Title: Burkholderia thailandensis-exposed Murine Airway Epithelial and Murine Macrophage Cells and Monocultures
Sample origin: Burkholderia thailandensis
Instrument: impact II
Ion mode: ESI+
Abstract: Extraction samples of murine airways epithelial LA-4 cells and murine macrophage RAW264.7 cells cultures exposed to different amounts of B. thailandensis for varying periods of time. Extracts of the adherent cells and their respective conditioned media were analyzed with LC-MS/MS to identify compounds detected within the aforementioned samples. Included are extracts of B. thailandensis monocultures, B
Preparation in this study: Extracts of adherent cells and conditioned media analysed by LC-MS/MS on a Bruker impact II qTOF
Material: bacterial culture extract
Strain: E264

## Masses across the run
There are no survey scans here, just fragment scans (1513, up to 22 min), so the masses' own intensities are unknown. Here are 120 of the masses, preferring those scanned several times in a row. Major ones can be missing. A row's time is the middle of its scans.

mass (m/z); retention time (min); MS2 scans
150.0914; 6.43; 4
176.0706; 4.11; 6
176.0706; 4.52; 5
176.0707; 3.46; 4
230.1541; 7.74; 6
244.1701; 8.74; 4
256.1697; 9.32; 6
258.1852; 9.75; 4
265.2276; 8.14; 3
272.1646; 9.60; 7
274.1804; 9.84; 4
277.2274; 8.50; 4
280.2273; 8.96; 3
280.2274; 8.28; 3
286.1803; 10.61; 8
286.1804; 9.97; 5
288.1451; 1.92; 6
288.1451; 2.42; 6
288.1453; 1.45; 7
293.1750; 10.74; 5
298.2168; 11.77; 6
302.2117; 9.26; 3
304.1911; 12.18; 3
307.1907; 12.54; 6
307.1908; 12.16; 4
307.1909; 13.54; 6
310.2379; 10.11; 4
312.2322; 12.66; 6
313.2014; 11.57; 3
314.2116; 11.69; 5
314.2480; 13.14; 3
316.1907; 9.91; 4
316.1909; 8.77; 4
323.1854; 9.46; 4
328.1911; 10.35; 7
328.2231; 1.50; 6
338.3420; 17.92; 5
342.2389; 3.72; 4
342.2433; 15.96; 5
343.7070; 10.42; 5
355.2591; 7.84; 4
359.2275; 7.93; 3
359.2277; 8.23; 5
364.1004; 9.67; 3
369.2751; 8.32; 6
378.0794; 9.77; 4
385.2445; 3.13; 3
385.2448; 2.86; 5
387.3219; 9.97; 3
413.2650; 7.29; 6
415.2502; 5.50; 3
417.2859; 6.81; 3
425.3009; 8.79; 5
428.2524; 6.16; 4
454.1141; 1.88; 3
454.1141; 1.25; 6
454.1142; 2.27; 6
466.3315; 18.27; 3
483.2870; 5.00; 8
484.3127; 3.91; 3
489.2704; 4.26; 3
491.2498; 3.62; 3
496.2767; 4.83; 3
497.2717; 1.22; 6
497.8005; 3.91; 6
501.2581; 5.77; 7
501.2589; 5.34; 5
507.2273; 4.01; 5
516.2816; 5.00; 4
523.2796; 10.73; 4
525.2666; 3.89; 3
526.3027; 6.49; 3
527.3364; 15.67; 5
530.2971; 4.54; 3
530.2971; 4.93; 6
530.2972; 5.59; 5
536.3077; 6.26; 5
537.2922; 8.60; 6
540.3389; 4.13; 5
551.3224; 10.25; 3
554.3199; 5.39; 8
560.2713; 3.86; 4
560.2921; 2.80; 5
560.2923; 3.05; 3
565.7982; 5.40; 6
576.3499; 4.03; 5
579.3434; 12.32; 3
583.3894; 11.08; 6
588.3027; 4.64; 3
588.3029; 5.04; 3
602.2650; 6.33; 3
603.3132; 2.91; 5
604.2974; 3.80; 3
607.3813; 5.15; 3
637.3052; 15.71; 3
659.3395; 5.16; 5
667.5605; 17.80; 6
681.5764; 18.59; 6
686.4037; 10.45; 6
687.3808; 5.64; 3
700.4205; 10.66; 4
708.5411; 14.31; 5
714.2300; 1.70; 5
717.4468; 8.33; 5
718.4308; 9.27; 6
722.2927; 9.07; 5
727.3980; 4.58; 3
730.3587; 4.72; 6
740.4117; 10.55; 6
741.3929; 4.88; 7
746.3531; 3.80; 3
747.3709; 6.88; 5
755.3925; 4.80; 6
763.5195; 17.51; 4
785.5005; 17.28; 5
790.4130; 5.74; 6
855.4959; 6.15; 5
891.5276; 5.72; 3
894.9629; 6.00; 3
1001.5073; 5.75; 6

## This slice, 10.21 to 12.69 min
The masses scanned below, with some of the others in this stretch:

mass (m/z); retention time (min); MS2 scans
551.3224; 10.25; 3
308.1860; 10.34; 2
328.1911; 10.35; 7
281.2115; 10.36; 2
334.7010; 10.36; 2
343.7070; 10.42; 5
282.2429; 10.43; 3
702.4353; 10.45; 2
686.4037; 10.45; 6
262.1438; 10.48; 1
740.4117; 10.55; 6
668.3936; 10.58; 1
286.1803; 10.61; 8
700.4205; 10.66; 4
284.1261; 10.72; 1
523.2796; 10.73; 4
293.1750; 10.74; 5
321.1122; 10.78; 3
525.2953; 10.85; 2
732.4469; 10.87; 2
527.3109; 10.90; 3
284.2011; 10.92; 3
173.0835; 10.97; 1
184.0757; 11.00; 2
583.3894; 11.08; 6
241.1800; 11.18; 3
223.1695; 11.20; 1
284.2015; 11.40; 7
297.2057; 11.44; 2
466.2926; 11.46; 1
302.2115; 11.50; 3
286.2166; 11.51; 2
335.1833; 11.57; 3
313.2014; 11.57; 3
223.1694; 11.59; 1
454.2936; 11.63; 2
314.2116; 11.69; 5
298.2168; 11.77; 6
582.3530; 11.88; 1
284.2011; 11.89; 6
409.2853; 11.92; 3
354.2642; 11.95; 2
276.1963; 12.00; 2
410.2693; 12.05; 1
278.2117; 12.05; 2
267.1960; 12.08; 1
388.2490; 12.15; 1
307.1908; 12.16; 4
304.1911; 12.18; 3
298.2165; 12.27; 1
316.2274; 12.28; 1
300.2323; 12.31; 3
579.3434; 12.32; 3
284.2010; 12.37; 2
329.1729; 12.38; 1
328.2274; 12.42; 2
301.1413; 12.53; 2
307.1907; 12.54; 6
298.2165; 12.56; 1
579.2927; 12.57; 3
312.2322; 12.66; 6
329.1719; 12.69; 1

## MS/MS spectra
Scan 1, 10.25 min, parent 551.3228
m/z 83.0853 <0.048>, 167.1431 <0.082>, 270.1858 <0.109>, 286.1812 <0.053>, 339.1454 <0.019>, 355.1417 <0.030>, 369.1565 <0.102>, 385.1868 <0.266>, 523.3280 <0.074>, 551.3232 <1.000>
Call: Neutral losses: CO to 523.3280. By mass alone: 167.1431 C11H19O+, 83.0853 C6H11+. Candidate ion formulas, none certain: C31H43N4O5+, score 0.24.

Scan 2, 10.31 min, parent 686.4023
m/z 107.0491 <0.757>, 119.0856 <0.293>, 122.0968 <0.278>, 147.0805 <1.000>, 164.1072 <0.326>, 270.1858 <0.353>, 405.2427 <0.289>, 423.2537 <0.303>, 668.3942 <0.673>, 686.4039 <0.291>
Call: Candidate ion formulas, none certain: C35H61NO10P+, score 0.77. Top candidate: [M+H]+ of C35H60NO10P. If C35H61NO10P+: assigned product ions: 668.3942 C35H59NO9P+, 270.1858 C18H24NO+, 164.1072 C10H14NO+, 147.0805 C10H11O+, 122.0968 C8H12N+, 119.0856 C9H11+, 107.0491 C7H7O+.

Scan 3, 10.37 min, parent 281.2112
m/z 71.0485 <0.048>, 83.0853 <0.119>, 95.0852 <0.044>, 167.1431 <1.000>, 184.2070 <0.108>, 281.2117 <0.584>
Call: Ion formula probably C17H29O3+. Estimated probability 0.67.
Assigned peaks:
  m/z 71.0485 C4H7O+
  m/z 83.0853 C6H11+ loss of C11H18O3
  m/z 95.0852 C7H11+ loss of C10H18O3
  m/z 167.1431 C11H19O+ loss of C6H10O2
  m/z 281.2117 C17H29O3+ precursor

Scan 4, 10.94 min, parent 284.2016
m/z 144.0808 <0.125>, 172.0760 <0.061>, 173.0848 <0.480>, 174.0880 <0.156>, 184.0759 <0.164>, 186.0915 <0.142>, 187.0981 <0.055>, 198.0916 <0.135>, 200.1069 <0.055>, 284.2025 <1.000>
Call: By mass alone: 144.0808 C10H10N+.

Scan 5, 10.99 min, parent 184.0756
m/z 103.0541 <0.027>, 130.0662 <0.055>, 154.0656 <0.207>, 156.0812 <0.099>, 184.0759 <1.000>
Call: C12H10NO+; most likely C12H9NO as [M+H]+. No structure assigned. Estimated probability 0.89.
Assigned peaks:
  m/z 103.0541 C8H7+ loss of C4H3NO
  m/z 154.0656 C11H8N+ loss of CH2O
  m/z 156.0812 C11H10N+ loss of CO
  m/z 184.0759 C12H10NO+ precursor

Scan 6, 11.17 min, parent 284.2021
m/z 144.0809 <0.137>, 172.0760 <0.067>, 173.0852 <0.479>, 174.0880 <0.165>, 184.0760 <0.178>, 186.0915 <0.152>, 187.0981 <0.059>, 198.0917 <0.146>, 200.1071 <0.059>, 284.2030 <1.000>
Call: By mass alone: 144.0809 C10H10N+.

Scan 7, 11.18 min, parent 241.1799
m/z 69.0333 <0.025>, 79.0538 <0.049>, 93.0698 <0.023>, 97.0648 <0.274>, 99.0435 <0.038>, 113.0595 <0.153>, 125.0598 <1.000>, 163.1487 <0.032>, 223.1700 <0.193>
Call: The ion is C14H25O3+. Estimated probability 1.00.
Assigned peaks:
  m/z 79.0538 C6H7+ loss of C8H18O3
  m/z 97.0648 C6H9O+ loss of C8H16O2
  m/z 113.0595 C6H9O2+ loss of C8H16O
  m/z 125.0598 C7H9O2+ loss of C7H16O
  m/z 223.1700 C14H23O2+ loss of H2O

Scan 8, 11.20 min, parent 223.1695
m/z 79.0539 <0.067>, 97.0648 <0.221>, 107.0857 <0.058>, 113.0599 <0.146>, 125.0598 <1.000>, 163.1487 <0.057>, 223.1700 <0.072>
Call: The ion is C14H23O2+. Estimated probability 1.00.
Assigned peaks:
  m/z 79.0539 C6H7+ loss of C8H16O2
  m/z 97.0648 C6H9O+ loss of C8H14O
  m/z 107.0857 C8H11+ loss of C6H12O2
  m/z 113.0599 C6H9O2+ loss of C8H14
  m/z 125.0598 C7H9O2+ loss of C7H14
  m/z 163.1487 C12H19+ loss of C2H4O2
  m/z 223.1700 C14H23O2+ precursor

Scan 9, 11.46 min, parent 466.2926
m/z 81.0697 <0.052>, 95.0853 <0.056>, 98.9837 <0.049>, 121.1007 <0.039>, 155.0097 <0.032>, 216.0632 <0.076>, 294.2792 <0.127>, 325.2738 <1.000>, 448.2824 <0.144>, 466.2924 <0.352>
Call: Lipid: LPE 17:1 (C22H44NO7P, [M+H]+).
Assigned peaks:
  m/z 81.0697 C6H9+
  m/z 95.0853 C7H11+
  m/z 98.9837 H4O4P+
  m/z 216.0632 C5H15NO6P+
  m/z 294.2792 C19H36NO+ loss of C3H9O6P
  m/z 325.2738 C20H37O3+ loss of C2H8NO4P
  m/z 448.2824 C22H43NO6P+ loss of H2O
  m/z 466.2924 C22H45NO7P+ precursor

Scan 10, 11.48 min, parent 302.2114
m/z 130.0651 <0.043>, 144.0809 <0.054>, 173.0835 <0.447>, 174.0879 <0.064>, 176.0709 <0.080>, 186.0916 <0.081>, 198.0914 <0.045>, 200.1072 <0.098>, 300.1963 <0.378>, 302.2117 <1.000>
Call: [M+H]+ of C19H27NO2; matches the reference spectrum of CCCCCCCCCc1c(C)c(O)c2ccccc2[n+]1[O-].
Assigned peaks:
  m/z 130.0651 C9H8N+ loss of C10H20O2
  m/z 144.0809 C10H10N+ loss of C9H18O2
  m/z 173.0835 C11H11NO+•
  m/z 176.0709 C10H10NO2+ (piece *c1c(C)c(O)c2ccccc2[n+]1[O-])
  m/z 186.0916 C12H12NO+ loss of C7H16O
  m/z 200.1072 C13H14NO+ loss of C6H14O
  m/z 302.2117 C19H28NO2+ precursor

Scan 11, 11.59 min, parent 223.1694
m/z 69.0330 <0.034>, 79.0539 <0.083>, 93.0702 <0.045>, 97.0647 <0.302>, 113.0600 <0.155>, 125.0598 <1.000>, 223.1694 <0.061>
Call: The ion is C14H23O2+. Estimated probability 1.00.
Assigned peaks:
  m/z 79.0539 C6H7+ loss of C8H16O2
  m/z 93.0702 C7H9+ loss of C7H14O2
  m/z 97.0647 C6H9O+ loss of C8H14O
  m/z 113.0600 C6H9O2+ loss of C8H14
  m/z 125.0598 C7H9O2+ loss of C7H14
  m/z 223.1694 C14H23O2+ precursor

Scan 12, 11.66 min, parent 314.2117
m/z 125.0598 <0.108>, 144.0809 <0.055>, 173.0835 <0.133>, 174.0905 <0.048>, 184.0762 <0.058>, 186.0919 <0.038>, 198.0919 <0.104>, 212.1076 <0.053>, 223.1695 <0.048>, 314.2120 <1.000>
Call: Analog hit: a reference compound | CCCCCCC=CCc1c(C)c(O)c2ccccc2[n+]1[O-] | [M+H]+ | delta +14.0157 | +CH2. Formula C20H27NO2, [M+H]+. The link is tentative.
Assigned peaks:
  m/z 144.0809 C10H10N+ loss of C10H18O2
  m/z 173.0835 C11H11NO+•
  m/z 174.0905 C11H12NO+ loss of C9H16O
  m/z 184.0762 C12H10NO+ loss of C8H18O
  m/z 186.0919 C12H12NO+ loss of C8H16O
  m/z 198.0919 C13H12NO+ loss of C7H16O
  m/z 212.1076 C14H14NO+ loss of C6H14O
  m/z 314.2120 C20H28NO2+ precursor

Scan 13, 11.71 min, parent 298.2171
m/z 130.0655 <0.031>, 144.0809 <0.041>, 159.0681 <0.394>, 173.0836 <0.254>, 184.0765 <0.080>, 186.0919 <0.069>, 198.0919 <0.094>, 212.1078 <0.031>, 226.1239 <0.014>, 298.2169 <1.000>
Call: Tentatively CCCCCCCCC=CCc1cc(=O)c2ccccc2[nH]1 or a related isomer (C20H27NO, [M+H]+). Estimated probability 0.62.
Assigned peaks:
  m/z 130.0655 C9H8N+ loss of C11H20O
  m/z 144.0809 C10H10N+ loss of C10H18O
  m/z 159.0681 C10H9NO+•
  m/z 173.0836 C11H11NO+•
  m/z 184.0765 C12H10NO+ loss of C8H18
  m/z 186.0919 C12H12NO+ loss of C8H16
  m/z 198.0919 C13H12NO+ loss of C7H16
  m/z 212.1078 C14H14NO+ loss of C6H14
  m/z 298.2169 C20H28NO+ precursor

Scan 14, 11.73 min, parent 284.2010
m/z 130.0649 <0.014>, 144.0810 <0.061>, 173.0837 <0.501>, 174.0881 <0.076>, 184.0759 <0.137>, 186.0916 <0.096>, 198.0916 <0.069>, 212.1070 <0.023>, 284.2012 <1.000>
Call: Tentatively 3-methyl-2-[(E)-non-2-enyl]-1H-quinolin-4-one, CCCCCCC=CCc1[nH]c2ccccc2c(=O)c1C (C19H25NO, [M+H]+). Estimated probability 0.62.
Ranked candidates for C19H25NO [M+H]+:
  0.62 3-methyl-2-[(E)-non-2-enyl]-1H-quinolin-4-one, CCCCCCC=CCc1[nH]c2ccccc2c(=O)c1C
  0.06 2-methyl-3-[(Z)-non-2-enyl]-1H-quinolin-4-one, CCCCCCC=CCc1c(C)[nH]c2ccccc2c1=O
  0.32 not listed
Assigned peaks:
  m/z 144.0810 C10H10N+ loss of C9H16O
  m/z 173.0837 C11H11NO+•
  m/z 184.0759 C12H10NO+ loss of C7H16
  m/z 186.0916 C12H12NO+ loss of C7H14
  m/z 198.0916 C13H12NO+ loss of C6H14
  m/z 212.1070 C14H14NO+ loss of C5H12
  m/z 284.2012 C19H26NO+ precursor

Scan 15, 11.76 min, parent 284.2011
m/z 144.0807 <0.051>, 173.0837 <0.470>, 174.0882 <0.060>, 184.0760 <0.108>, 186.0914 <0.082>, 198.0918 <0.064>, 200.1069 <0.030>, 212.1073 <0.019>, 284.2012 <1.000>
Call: Tentatively 3-methyl-2-[(E)-non-2-enyl]-1H-quinolin-4-one, CCCCCCC=CCc1[nH]c2ccccc2c(=O)c1C (C19H25NO, [M+H]+). Estimated probability 0.62.
Ranked candidates for C19H25NO [M+H]+:
  0.62 3-methyl-2-[(E)-non-2-enyl]-1H-quinolin-4-one, CCCCCCC=CCc1[nH]c2ccccc2c(=O)c1C
  0.06 2-methyl-3-[(Z)-non-2-enyl]-1H-quinolin-4-one, CCCCCCC=CCc1c(C)[nH]c2ccccc2c1=O
  0.32 not listed
Assigned peaks:
  m/z 144.0807 C10H10N+ loss of C9H16O
  m/z 173.0837 C11H11NO+•
  m/z 184.0760 C12H10NO+ loss of C7H16
  m/z 186.0914 C12H12NO+ loss of C7H14
  m/z 198.0918 C13H12NO+ loss of C6H14
  m/z 200.1069 C13H14NO+ loss of C6H12
  m/z 212.1073 C14H14NO+ loss of C5H12
  m/z 284.2012 C19H26NO+ precursor

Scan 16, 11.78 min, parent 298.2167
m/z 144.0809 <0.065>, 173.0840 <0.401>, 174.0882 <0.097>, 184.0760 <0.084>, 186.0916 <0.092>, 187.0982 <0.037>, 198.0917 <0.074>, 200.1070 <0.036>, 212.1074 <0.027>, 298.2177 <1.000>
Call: C20H28NO+; most likely C20H27NO as [M+H]+. No structure assigned. Estimated probability 0.97. Class: Quinolines and derivatives.
Ranked candidates for C20H27NO [M+H]+:
  0.08 2-dec-2-enyl-3-methyl-1H-quinolin-4-one, CCCCCCCC=CCc1[nH]c2ccccc2c(=O)c1C (in silico)
  0.07 3-ethyl-2-non-2-enyl-1H-quinolin-4-one, CCCCCCC=CCc1[nH]c2ccccc2c(=O)c1CC
  0.04 1,3-dimethyl-2-[(E)-non-2-enyl]quinolin-4-one, CCCCCCC=CCc1c(C)c(=O)c2ccccc2n1C
  0.81 not listed
Assigned peaks:
  m/z 144.0809 C10H10N+ loss of C10H18O
  m/z 173.0840 C11H11NO+•
  m/z 184.0760 C12H10NO+ loss of C8H18
  m/z 186.0916 C12H12NO+ loss of C8H16
  m/z 198.0917 C13H12NO+ loss of C7H16
  m/z 200.1070 C13H14NO+ loss of C7H14
  m/z 212.1074 C14H14NO+ loss of C6H14
  m/z 298.2177 C20H28NO+ precursor

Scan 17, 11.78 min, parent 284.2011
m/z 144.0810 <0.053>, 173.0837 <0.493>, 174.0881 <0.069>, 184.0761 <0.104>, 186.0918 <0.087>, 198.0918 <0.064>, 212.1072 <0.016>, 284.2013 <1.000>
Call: Tentatively 3-methyl-2-[(E)-non-2-enyl]-1H-quinolin-4-one, CCCCCCC=CCc1[nH]c2ccccc2c(=O)c1C (C19H25NO, [M+H]+). Estimated probability 0.62. Class: Quinolines and derivatives.
Ranked candidates for C19H25NO [M+H]+:
  0.62 3-methyl-2-[(E)-non-2-enyl]-1H-quinolin-4-one, CCCCCCC=CCc1[nH]c2ccccc2c(=O)c1C
  0.06 2-methyl-3-[(Z)-non-2-enyl]-1H-quinolin-4-one, CCCCCCC=CCc1c(C)[nH]c2ccccc2c1=O
  0.32 not listed
Assigned peaks:
  m/z 144.0810 C10H10N+ loss of C9H16O
  m/z 173.0837 C11H11NO+•
  m/z 184.0761 C12H10NO+ loss of C7H16
  m/z 186.0918 C12H12NO+ loss of C7H14
  m/z 198.0918 C13H12NO+ loss of C6H14
  m/z 284.2013 C19H26NO+ precursor

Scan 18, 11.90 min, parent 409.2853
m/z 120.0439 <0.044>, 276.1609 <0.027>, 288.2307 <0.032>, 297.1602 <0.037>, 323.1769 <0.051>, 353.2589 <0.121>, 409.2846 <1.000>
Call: C26H37N2O2+; most likely C26H36N2O2 as [M+H]+. No structure assigned. Estimated probability 0.80.
Assigned peaks:
  m/z 120.0439 C7H6NO+
  m/z 297.1602 C18H21N2O2+ loss of C8H16
  m/z 353.2589 C23H33N2O+ loss of C3H4O
  m/z 409.2846 C26H37N2O2+ precursor

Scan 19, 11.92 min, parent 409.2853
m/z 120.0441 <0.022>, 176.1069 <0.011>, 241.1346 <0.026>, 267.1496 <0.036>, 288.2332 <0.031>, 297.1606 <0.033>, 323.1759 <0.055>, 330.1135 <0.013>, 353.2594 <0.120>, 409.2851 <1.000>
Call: C26H37N2O2+; most likely C26H36N2O2 as [M+H]+. No structure assigned. Estimated probability 0.82.
Assigned peaks:
  m/z 120.0441 C7H6NO+
  m/z 176.1069 C11H14NO+
  m/z 241.1346 C15H17N2O+ loss of C11H20O
  m/z 267.1496 C17H19N2O+ loss of C9H18O
  m/z 288.2332 C19H30NO+ loss of C7H7NO
  m/z 297.1606 C18H21N2O2+ loss of C8H16
  m/z 323.1759 C20H23N2O2+ loss of C6H14
  m/z 353.2594 C23H33N2O+ loss of C3H4O
  m/z 409.2851 C26H37N2O2+ precursor

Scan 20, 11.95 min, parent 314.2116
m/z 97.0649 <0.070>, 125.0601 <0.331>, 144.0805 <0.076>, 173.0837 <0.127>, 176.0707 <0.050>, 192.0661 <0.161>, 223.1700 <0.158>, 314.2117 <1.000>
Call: Ion formula probably C20H28NO2+. Estimated probability 0.73.
Ranked candidates for C20H27NO2 [M+H]+:
  0.13 1-methyl-2-(9-oxodecyl)quinolin-4-one, CC(=O)CCCCCCCCc1cc(=O)c2ccccc2n1C
  0.87 not listed
Assigned peaks:
  m/z 97.0649 C6H9O+
  m/z 125.0601 C7H9O2+ loss of C13H19N
  m/z 144.0805 C10H10N+ loss of C10H18O2
  m/z 173.0837 C11H11NO+•
  m/z 176.0707 C10H10NO2+ loss of C10H18
  m/z 223.1700 C14H23O2+ loss of C6H5N
  m/z 314.2117 C20H28NO2+ precursor

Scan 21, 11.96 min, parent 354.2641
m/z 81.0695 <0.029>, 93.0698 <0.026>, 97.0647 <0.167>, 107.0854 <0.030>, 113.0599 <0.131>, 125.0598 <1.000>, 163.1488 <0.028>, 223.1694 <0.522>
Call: The ion is C20H36NO4+. Estimated probability 0.91.
Assigned peaks:
  m/z 97.0647 C6H9O+
  m/z 113.0599 C6H9O2+
  m/z 125.0598 C7H9O2+
  m/z 223.1694 C14H23O2+ loss of C6H13NO2

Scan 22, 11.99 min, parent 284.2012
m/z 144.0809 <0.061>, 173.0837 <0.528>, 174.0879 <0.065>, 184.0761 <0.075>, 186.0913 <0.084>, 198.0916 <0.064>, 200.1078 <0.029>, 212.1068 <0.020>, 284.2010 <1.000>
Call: Tentatively 3-methyl-2-[(E)-non-2-enyl]-1H-quinolin-4-one, CCCCCCC=CCc1[nH]c2ccccc2c(=O)c1C (C19H25NO, [M+H]+). Estimated probability 0.62.
Ranked candidates for C19H25NO [M+H]+:
  0.62 3-methyl-2-[(E)-non-2-enyl]-1H-quinolin-4-one, CCCCCCC=CCc1[nH]c2ccccc2c(=O)c1C
  0.06 2-methyl-3-[(Z)-non-2-enyl]-1H-quinolin-4-one, CCCCCCC=CCc1c(C)[nH]c2ccccc2c1=O
  0.32 not listed
Assigned peaks:
  m/z 144.0809 C10H10N+ loss of C9H16O
  m/z 173.0837 C11H11NO+•
  m/z 184.0761 C12H10NO+ loss of C7H16
  m/z 186.0913 C12H12NO+ loss of C7H14
  m/z 198.0916 C13H12NO+ loss of C6H14
  m/z 200.1078 C13H14NO+ loss of C6H12
  m/z 284.2010 C19H26NO+ precursor

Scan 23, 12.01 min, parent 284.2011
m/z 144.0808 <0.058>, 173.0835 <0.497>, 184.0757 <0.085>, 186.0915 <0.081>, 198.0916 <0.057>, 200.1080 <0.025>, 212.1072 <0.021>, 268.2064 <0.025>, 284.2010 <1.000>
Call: Tentatively 3-methyl-2-[(E)-non-2-enyl]-1H-quinolin-4-one, CCCCCCC=CCc1[nH]c2ccccc2c(=O)c1C (C19H25NO, [M+H]+). Estimated probability 0.61.
Ranked candidates for C19H25NO [M+H]+:
  0.61 3-methyl-2-[(E)-non-2-enyl]-1H-quinolin-4-one, CCCCCCC=CCc1[nH]c2ccccc2c(=O)c1C
  0.06 2-methyl-3-[(Z)-non-2-enyl]-1H-quinolin-4-one, CCCCCCC=CCc1c(C)[nH]c2ccccc2c1=O
  0.33 not listed
Assigned peaks:
  m/z 144.0808 C10H10N+ loss of C9H16O
  m/z 173.0835 C11H11NO+•
  m/z 184.0757 C12H10NO+ loss of C7H16
  m/z 186.0915 C12H12NO+ loss of C7H14
  m/z 198.0916 C13H12NO+ loss of C6H14
  m/z 200.1080 C13H14NO+ loss of C6H12
  m/z 212.1072 C14H14NO+ loss of C5H12
  m/z 284.2010 C19H26NO+ precursor

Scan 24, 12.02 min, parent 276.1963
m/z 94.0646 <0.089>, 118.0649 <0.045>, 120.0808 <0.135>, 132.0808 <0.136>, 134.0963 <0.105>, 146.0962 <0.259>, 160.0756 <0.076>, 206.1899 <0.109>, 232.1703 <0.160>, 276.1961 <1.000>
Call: The ion is C17H26NO2+. Estimated probability 1.00.
Assigned peaks:
  m/z 94.0646 C6H8N+ loss of C11H18O2
  m/z 118.0649 C8H8N+ loss of C9H18O2
  m/z 120.0808 C8H10N+ loss of C9H16O2
  m/z 132.0808 C9H10N+ loss of C8H16O2
  m/z 134.0963 C9H12N+ loss of C8H14O2
  m/z 146.0962 C10H12N+ loss of C7H14O2
  m/z 160.0756 C10H10NO+ loss of C7H16O
  m/z 206.1899 C14H24N+ loss of C3H2O2
  m/z 232.1703 C15H22NO+ loss of C2H4O
  m/z 276.1961 C17H26NO2+ precursor

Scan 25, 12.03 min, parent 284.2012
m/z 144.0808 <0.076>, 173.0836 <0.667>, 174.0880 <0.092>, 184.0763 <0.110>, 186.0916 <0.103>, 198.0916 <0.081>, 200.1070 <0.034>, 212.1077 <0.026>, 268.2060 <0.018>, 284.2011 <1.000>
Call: Tentatively 3-methyl-2-[(E)-non-2-enyl]-1H-quinolin-4-one, CCCCCCC=CCc1[nH]c2ccccc2c(=O)c1C (C19H25NO, [M+H]+). Estimated probability 0.62.
Ranked candidates for C19H25NO [M+H]+:
  0.62 3-methyl-2-[(E)-non-2-enyl]-1H-quinolin-4-one, CCCCCCC=CCc1[nH]c2ccccc2c(=O)c1C
  0.06 2-methyl-3-[(Z)-non-2-enyl]-1H-quinolin-4-one, CCCCCCC=CCc1c(C)[nH]c2ccccc2c1=O
  0.32 not listed
Assigned peaks:
  m/z 144.0808 C10H10N+ loss of C9H16O
  m/z 173.0836 C11H11NO+•
  m/z 184.0763 C12H10NO+ loss of C7H16
  m/z 186.0916 C12H12NO+ loss of C7H14
  m/z 198.0916 C13H12NO+ loss of C6H14
  m/z 200.1070 C13H14NO+ loss of C6H12
  m/z 284.2011 C19H26NO+ precursor

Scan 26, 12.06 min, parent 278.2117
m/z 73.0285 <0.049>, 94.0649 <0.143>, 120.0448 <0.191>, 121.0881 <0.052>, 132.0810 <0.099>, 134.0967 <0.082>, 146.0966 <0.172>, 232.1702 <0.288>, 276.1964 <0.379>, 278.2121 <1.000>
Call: C17H28NO2+; most likely C17H27NO2 as [M+H]+. No structure assigned. Estimated probability 0.90.
Ranked candidates for C17H27NO2 [M+H]+:
  0.06 CCCCCCCCNc1ccc(C(=O)CCO)cc1 (in silico)
  0.04 4-decyl-1-methylpyridin-1-ium-3-carboxylate, CCCCCCCCCCc1cc[n+](C)cc1C(=O)[O-]
  0.90 not listed
Assigned peaks:
  m/z 73.0285 C3H5O2+
  m/z 94.0649 C6H8N+ loss of C11H20O2
  m/z 120.0448 C7H6NO+ loss of C10H22O
  m/z 121.0881 C8H11N+•
  m/z 132.0810 C9H10N+ loss of C8H18O2
  m/z 134.0967 C9H12N+ loss of C8H16O2
  m/z 146.0966 C10H12N+ loss of C7H16O2
  m/z 232.1702 C15H22NO+ loss of C2H6O
  m/z 278.2121 C17H28NO2+ precursor

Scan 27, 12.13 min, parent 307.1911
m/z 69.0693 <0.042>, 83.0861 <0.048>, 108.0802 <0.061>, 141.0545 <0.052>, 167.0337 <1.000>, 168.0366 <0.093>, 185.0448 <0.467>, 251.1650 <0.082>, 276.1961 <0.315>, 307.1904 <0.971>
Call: Ion formula probably C18H27O4+. Estimated probability 0.60.
Ranked candidates for C18H26O4 [M+H]+:
  0.08 Iso-malleicyprol, CCCCCCCC=C(C)C(=O)c1cc(C2(O)CC2)oc1O
  0.08 1-(2-hydroxy-5-propanoylfuran-3-yl)-2-methyldec-2-en-1-one, CCCCCCCC=C(C)C(=O)c1cc(C(=O)CC)oc1O
  0.84 not listed
Assigned peaks:
  m/z 69.0693 C5H9+
  m/z 83.0861 C6H11+
  m/z 141.0545 C7H9O3+ loss of C11H18O
  m/z 167.0337 C8H7O4+ loss of C10H20
  m/z 251.1650 C15H23O3+ loss of C3H4O
  m/z 307.1904 C18H27O4+ precursor

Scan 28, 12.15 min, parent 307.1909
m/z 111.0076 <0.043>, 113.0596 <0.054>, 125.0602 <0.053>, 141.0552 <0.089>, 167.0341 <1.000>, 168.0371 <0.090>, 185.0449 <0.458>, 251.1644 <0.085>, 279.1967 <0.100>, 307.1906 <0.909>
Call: C18H27O4+; most likely C18H26O4 as [M+H]+. No structure assigned. Estimated probability 0.80.
Ranked candidates for C18H26O4 [M+H]+:
  0.20 1-(2-hydroxy-5-propanoylfuran-3-yl)-2-methyldec-2-en-1-one, CCCCCCCC=C(C)C(=O)c1cc(C(=O)CC)oc1O
  0.17 Iso-malleicyprol, CCCCCCCC=C(C)C(=O)c1cc(C2(O)CC2)oc1O
  0.63 not listed
Assigned peaks:
  m/z 111.0076 C5H3O3+ loss of C13H24O
  m/z 113.0596 C6H9O2+ loss of C12H18O2
  m/z 125.0602 C7H9O2+ loss of C11H18O2
  m/z 141.0552 C7H9O3+ loss of C11H18O
  m/z 167.0341 C8H7O4+ loss of C10H20
  m/z 251.1644 C15H23O3+ loss of C3H4O
  m/z 307.1906 C18H27O4+ precursor

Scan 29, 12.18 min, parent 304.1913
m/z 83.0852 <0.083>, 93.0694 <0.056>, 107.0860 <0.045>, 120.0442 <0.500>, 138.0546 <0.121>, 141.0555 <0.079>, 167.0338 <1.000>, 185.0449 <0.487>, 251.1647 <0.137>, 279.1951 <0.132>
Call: By mass alone: 138.0546 C7H8NO2+, 120.0442 C7H6NO+, 83.0852 C6H11+.

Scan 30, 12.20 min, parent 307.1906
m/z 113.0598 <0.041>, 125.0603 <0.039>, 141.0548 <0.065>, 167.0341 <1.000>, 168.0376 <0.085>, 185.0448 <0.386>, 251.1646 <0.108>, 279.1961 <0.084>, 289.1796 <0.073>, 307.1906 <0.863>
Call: C18H27O4+; most likely C18H26O4 as [M+H]+. No structure assigned. Estimated probability 0.80.
Ranked candidates for C18H26O4 [M+H]+:
  0.20 1-(2-hydroxy-5-propanoylfuran-3-yl)-2-methyldec-2-en-1-one, CCCCCCCC=C(C)C(=O)c1cc(C(=O)CC)oc1O
  0.17 Iso-malleicyprol, CCCCCCCC=C(C)C(=O)c1cc(C2(O)CC2)oc1O
  0.63 not listed
Assigned peaks:
  m/z 113.0598 C6H9O2+ loss of C12H18O2
  m/z 141.0548 C7H9O3+ loss of C11H18O
  m/z 167.0341 C8H7O4+ loss of C10H20
  m/z 251.1646 C15H23O3+ loss of C3H4O
  m/z 279.1961 C17H27O3+ loss of CO
  m/z 289.1796 C18H25O3+ loss of H2O
  m/z 307.1906 C18H27O4+ precursor

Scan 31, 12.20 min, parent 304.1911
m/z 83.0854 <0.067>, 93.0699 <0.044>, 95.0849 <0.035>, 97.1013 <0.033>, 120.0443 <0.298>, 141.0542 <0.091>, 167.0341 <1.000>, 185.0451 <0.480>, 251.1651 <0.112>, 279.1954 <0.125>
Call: By mass alone: 141.0542 C7H9O3+, 83.0854 C6H11+.

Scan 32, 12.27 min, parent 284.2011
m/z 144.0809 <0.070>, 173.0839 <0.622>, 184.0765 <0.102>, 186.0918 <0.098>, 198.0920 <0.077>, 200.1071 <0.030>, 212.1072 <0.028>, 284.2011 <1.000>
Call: Tentatively 3-methyl-2-[(E)-non-2-enyl]-1H-quinolin-4-one, CCCCCCC=CCc1[nH]c2ccccc2c(=O)c1C (C19H25NO, [M+H]+). Estimated probability 0.61. Class: Quinolines and derivatives.
Ranked candidates for C19H25NO [M+H]+:
  0.61 3-methyl-2-[(E)-non-2-enyl]-1H-quinolin-4-one, CCCCCCC=CCc1[nH]c2ccccc2c(=O)c1C
  0.06 2-methyl-3-[(Z)-non-2-enyl]-1H-quinolin-4-one, CCCCCCC=CCc1c(C)[nH]c2ccccc2c1=O
  0.33 not listed
Assigned peaks:
  m/z 144.0809 C10H10N+ loss of C9H16O
  m/z 173.0839 C11H11NO+•
  m/z 184.0765 C12H10NO+ loss of C7H16
  m/z 186.0918 C12H12NO+ loss of C7H14
  m/z 198.0920 C13H12NO+ loss of C6H14
  m/z 200.1071 C13H14NO+ loss of C6H12
  m/z 212.1072 C14H14NO+ loss of C5H12
  m/z 284.2011 C19H26NO+ precursor

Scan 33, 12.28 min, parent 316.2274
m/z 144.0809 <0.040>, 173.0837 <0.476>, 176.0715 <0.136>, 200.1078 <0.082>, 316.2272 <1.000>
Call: C20H30NO2+; most likely C20H29NO2 as [M+H]+. No structure assigned. Estimated probability 0.98. Class: Quinolines and derivatives.
Ranked candidates for C20H29NO2 [M+H]+:
  0.15 2-decyl-1-hydroxy-3-methylquinolin-4-one, CCCCCCCCCCc1c(C)c(=O)c2ccccc2n1O
  0.06 3-decyl-1-hydroxy-2-methylquinolin-4-one, CCCCCCCCCCc1c(C)n(O)c2ccccc2c1=O
  0.79 not listed
Assigned peaks:
  m/z 144.0809 C10H10N+ loss of C10H20O2
  m/z 173.0837 C11H11NO+•
  m/z 176.0715 C10H10NO2+ loss of C10H20
  m/z 200.1078 C13H14NO+ loss of C7H16O
  m/z 316.2272 C20H30NO2+ precursor

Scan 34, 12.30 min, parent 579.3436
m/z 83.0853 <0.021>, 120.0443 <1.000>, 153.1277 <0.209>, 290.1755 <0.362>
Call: Ion formula probably C34H47N2O6+. Estimated probability 0.65.
Assigned peaks:
  m/z 120.0443 C7H6NO+
  m/z 153.1277 C10H17O+
  m/z 290.1755 C17H24NO3+

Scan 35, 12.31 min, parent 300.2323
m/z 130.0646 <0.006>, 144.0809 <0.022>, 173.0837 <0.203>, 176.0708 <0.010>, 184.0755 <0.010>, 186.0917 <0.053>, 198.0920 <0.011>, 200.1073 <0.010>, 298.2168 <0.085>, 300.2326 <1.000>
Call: C20H30NO+; most likely C20H29NO as [M+H]+. No structure assigned. Estimated probability 0.98.
Ranked candidates for C20H29NO [M+H]+:
  0.19 2-decyl-3-methyl-1H-quinolin-4-one, CCCCCCCCCCc1[nH]c2ccccc2c(=O)c1C (in silico)
  0.04 2-Undecyl-4(1H)-quinolinone, CCCCCCCCCCCc1cc(=O)c2ccccc2[nH]1
  0.04 CCCCCCCCCCc1cc(OC)c2ccccc2n1
  0.04 2-(6,7-dimethyloctyl)-3-methyl-1H-quinolin-4-one, Cc1c(CCCCCC(C)C(C)C)[nH]c2ccccc2c1=O
  0.03 1-methyl-2-n-decylquinolin-4(1h)-one, CCCCCCCCCCc1cc(=O)c2ccccc2n1C
  0.66 not listed
Assigned peaks:
  m/z 144.0809 C10H10N+ loss of C10H20O
  m/z 173.0837 C11H11NO+•
  m/z 186.0917 C12H12NO+ loss of C8H18
  m/z 200.1073 C13H14NO+ loss of C7H16
  m/z 300.2326 C20H30NO+ precursor

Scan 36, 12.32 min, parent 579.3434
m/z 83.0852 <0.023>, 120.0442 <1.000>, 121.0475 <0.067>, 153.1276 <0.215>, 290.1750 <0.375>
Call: Ion formula probably C34H47N2O6+. Estimated probability 0.65.
Assigned peaks:
  m/z 120.0442 C7H6NO+
  m/z 153.1276 C10H17O+
  m/z 290.1750 C17H24NO3+

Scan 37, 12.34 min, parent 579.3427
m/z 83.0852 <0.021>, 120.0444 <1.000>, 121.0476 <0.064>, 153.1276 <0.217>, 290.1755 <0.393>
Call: Ion formula probably C34H47N2O6+. Estimated probability 0.65.
Assigned peaks:
  m/z 120.0444 C7H6NO+
  m/z 153.1276 C10H17O+
  m/z 290.1755 C17H24NO3+

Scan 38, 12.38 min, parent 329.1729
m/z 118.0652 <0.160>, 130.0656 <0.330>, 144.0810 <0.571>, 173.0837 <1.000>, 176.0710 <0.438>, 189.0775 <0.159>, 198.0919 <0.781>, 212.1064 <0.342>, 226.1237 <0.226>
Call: The ion is C18H26NaO4+. This ion alone may not settle the call.

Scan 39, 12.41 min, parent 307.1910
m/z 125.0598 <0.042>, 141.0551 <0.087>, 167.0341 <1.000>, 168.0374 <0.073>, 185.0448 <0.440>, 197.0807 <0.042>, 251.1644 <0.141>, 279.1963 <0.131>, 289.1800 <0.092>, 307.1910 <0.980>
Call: C18H27O4+; most likely C18H26O4 as [M+H]+. No structure assigned. Estimated probability 0.80.
Ranked candidates for C18H26O4 [M+H]+:
  0.20 1-(2-hydroxy-5-propanoylfuran-3-yl)-2-methyldec-2-en-1-one, CCCCCCCC=C(C)C(=O)c1cc(C(=O)CC)oc1O
  0.17 Iso-malleicyprol, CCCCCCCC=C(C)C(=O)c1cc(C2(O)CC2)oc1O
  0.63 not listed
Assigned peaks:
  m/z 125.0598 C7H9O2+ loss of C11H18O2
  m/z 141.0551 C7H9O3+ loss of C11H18O
  m/z 167.0341 C8H7O4+ loss of C10H20
  m/z 197.0807 C10H13O4+ loss of C8H14
  m/z 251.1644 C15H23O3+ loss of C3H4O
  m/z 279.1963 C17H27O3+ loss of CO
  m/z 289.1800 C18H25O3+ loss of H2O
  m/z 307.1910 C18H27O4+ precursor

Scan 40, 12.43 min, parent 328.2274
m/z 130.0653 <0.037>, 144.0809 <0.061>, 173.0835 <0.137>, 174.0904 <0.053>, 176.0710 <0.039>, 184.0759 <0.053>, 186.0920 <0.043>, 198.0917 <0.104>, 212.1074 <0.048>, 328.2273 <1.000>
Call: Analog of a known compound (CCCCCCC=CCc1c(C)c(O)c2ccccc2[n+]1[O-]); mass difference +28.0313, +C2H4. So [M+H]+ of C21H29NO2. Treat the relationship as a lead only.
Assigned peaks:
  m/z 130.0653 C9H8N+ loss of C12H22O2
  m/z 144.0809 C10H10N+ loss of C11H20O2
  m/z 173.0835 C11H11NO+•
  m/z 174.0904 C11H12NO+ loss of C10H18O
  m/z 176.0710 C10H10NO2+ loss of C11H20
  m/z 184.0759 C12H10NO+ loss of C9H20O
  m/z 186.0920 C12H12NO+ loss of C9H18O
  m/z 198.0917 C13H12NO+ loss of C8H18O
  m/z 212.1074 C14H14NO+ loss of C7H16O
  m/z 328.2273 C21H30NO2+ precursor

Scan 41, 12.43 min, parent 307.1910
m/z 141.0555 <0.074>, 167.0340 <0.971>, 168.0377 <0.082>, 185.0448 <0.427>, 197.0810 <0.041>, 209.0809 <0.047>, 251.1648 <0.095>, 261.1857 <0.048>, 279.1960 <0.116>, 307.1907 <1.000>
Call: C18H27O4+; most likely C18H26O4 as [M+H]+. No structure assigned. Estimated probability 0.80.
Ranked candidates for C18H26O4 [M+H]+:
  0.20 1-(2-hydroxy-5-propanoylfuran-3-yl)-2-methyldec-2-en-1-one, CCCCCCCC=C(C)C(=O)c1cc(C(=O)CC)oc1O
  0.17 Iso-malleicyprol, CCCCCCCC=C(C)C(=O)c1cc(C2(O)CC2)oc1O
  0.63 not listed
Assigned peaks:
  m/z 141.0555 C7H9O3+ loss of C11H18O
  m/z 167.0340 C8H7O4+ loss of C10H20
  m/z 197.0810 C10H13O4+ loss of C8H14
  m/z 209.0809 C11H13O4+ loss of C7H14
  m/z 251.1648 C15H23O3+ loss of C3H4O
  m/z 261.1857 C17H25O2+ loss of CH2O2
  m/z 279.1960 C17H27O3+ loss of CO
  m/z 307.1907 C18H27O4+ precursor

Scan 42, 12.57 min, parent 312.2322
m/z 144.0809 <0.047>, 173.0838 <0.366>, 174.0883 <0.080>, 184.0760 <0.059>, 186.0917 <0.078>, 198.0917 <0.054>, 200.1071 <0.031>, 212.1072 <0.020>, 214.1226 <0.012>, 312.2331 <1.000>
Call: [M+H]+ of C21H29NO; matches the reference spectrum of CCCCCCCCC=CCc1[nH]c2ccccc2c(=O)c1C. Chain, branch and double-bond positions are not determined.
Assigned peaks:
  m/z 144.0809 C10H10N+ loss of C11H20O
  m/z 173.0838 C11H11NO+•
  m/z 184.0760 C12H10NO+ loss of C9H20
  m/z 186.0917 C12H12NO+ loss of C9H18
  m/z 198.0917 C13H12NO+ loss of C8H18
  m/z 200.1071 C13H14NO+ loss of C8H16
  m/z 212.1072 C14H14NO+ loss of C7H16
  m/z 214.1226 C14H16NO+ loss of C7H14
  m/z 312.2331 C21H30NO+ precursor

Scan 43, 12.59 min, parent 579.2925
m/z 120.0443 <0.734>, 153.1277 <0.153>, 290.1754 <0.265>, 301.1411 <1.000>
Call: By mass alone: 153.1277 C10H17O+.

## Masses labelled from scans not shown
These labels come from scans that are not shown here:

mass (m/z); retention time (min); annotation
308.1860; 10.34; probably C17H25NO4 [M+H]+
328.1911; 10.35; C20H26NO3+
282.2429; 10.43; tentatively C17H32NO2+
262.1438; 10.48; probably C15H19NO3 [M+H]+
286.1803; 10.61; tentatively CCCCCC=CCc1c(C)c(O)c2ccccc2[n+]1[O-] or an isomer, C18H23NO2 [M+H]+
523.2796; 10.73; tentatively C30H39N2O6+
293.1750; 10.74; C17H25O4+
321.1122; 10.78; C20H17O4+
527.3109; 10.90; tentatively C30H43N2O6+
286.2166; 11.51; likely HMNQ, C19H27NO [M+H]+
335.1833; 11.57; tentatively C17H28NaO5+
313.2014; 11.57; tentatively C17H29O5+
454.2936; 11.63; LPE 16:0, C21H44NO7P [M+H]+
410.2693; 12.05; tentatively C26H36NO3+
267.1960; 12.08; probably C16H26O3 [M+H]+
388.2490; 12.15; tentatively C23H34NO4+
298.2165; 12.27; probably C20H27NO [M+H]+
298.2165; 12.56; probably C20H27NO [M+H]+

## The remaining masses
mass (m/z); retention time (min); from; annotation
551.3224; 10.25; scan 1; unknown
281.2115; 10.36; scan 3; tentatively C17H29O3+
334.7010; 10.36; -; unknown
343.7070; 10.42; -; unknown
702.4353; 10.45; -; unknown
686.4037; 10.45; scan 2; unknown
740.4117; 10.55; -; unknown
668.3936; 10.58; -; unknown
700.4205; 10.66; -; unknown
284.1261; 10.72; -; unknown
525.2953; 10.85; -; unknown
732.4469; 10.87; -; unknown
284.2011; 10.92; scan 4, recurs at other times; unknown (perhaps background, or a peak's tail)
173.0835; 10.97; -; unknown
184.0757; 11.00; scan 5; probably C12H9NO [M+H]+
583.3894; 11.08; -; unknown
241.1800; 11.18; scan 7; C14H25O3+
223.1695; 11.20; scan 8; C14H23O2+
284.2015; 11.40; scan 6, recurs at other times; unknown (perhaps background, or a peak's tail)
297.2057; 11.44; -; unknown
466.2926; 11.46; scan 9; LPE 17:1, C22H44NO7P [M+H]+
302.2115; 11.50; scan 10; putatively CCCCCCCCCc1c(C)c(O)c2ccccc2[n+]1[O-], C19H27NO2 [M+H]+
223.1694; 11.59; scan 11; C14H23O2+
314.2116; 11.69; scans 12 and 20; probably C20H27NO2 [M+H]+
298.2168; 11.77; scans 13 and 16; tentatively CCCCCCCCC=CCc1cc(=O)c2ccccc2[nH]1 or an isomer, C20H27NO [M+H]+
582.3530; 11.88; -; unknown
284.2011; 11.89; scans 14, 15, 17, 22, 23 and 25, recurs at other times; tentatively 3-methyl-2-[(E)-non-2-enyl]-1H-quinolin-4-one, C19H25NO [M+H]+ (perhaps background, or a peak's tail)
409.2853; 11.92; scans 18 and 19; probably C26H36N2O2 [M+H]+
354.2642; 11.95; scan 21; C20H36NO4+
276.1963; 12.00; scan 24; C17H26NO2+
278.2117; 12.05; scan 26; probably C17H27NO2 [M+H]+
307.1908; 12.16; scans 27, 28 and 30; probably C18H26O4 [M+H]+
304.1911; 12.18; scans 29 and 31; unknown
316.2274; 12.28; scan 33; probably C20H29NO2 [M+H]+
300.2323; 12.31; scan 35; probably C20H29NO [M+H]+
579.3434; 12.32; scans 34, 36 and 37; tentatively C34H47N2O6+
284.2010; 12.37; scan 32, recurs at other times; tentatively 3-methyl-2-[(E)-non-2-enyl]-1H-quinolin-4-one, C19H25NO [M+H]+ (perhaps background, or a peak's tail)
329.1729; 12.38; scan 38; probably C18H26NaO4+
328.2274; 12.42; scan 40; probably C21H29NO2 [M+H]+
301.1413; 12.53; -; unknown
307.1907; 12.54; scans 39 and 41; probably C18H26O4 [M+H]+
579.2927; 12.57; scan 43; unknown
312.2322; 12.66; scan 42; putatively CCCCCCCCC=CCc1[nH]c2ccccc2c(=O)c1C or an isomer, C21H29NO [M+H]+
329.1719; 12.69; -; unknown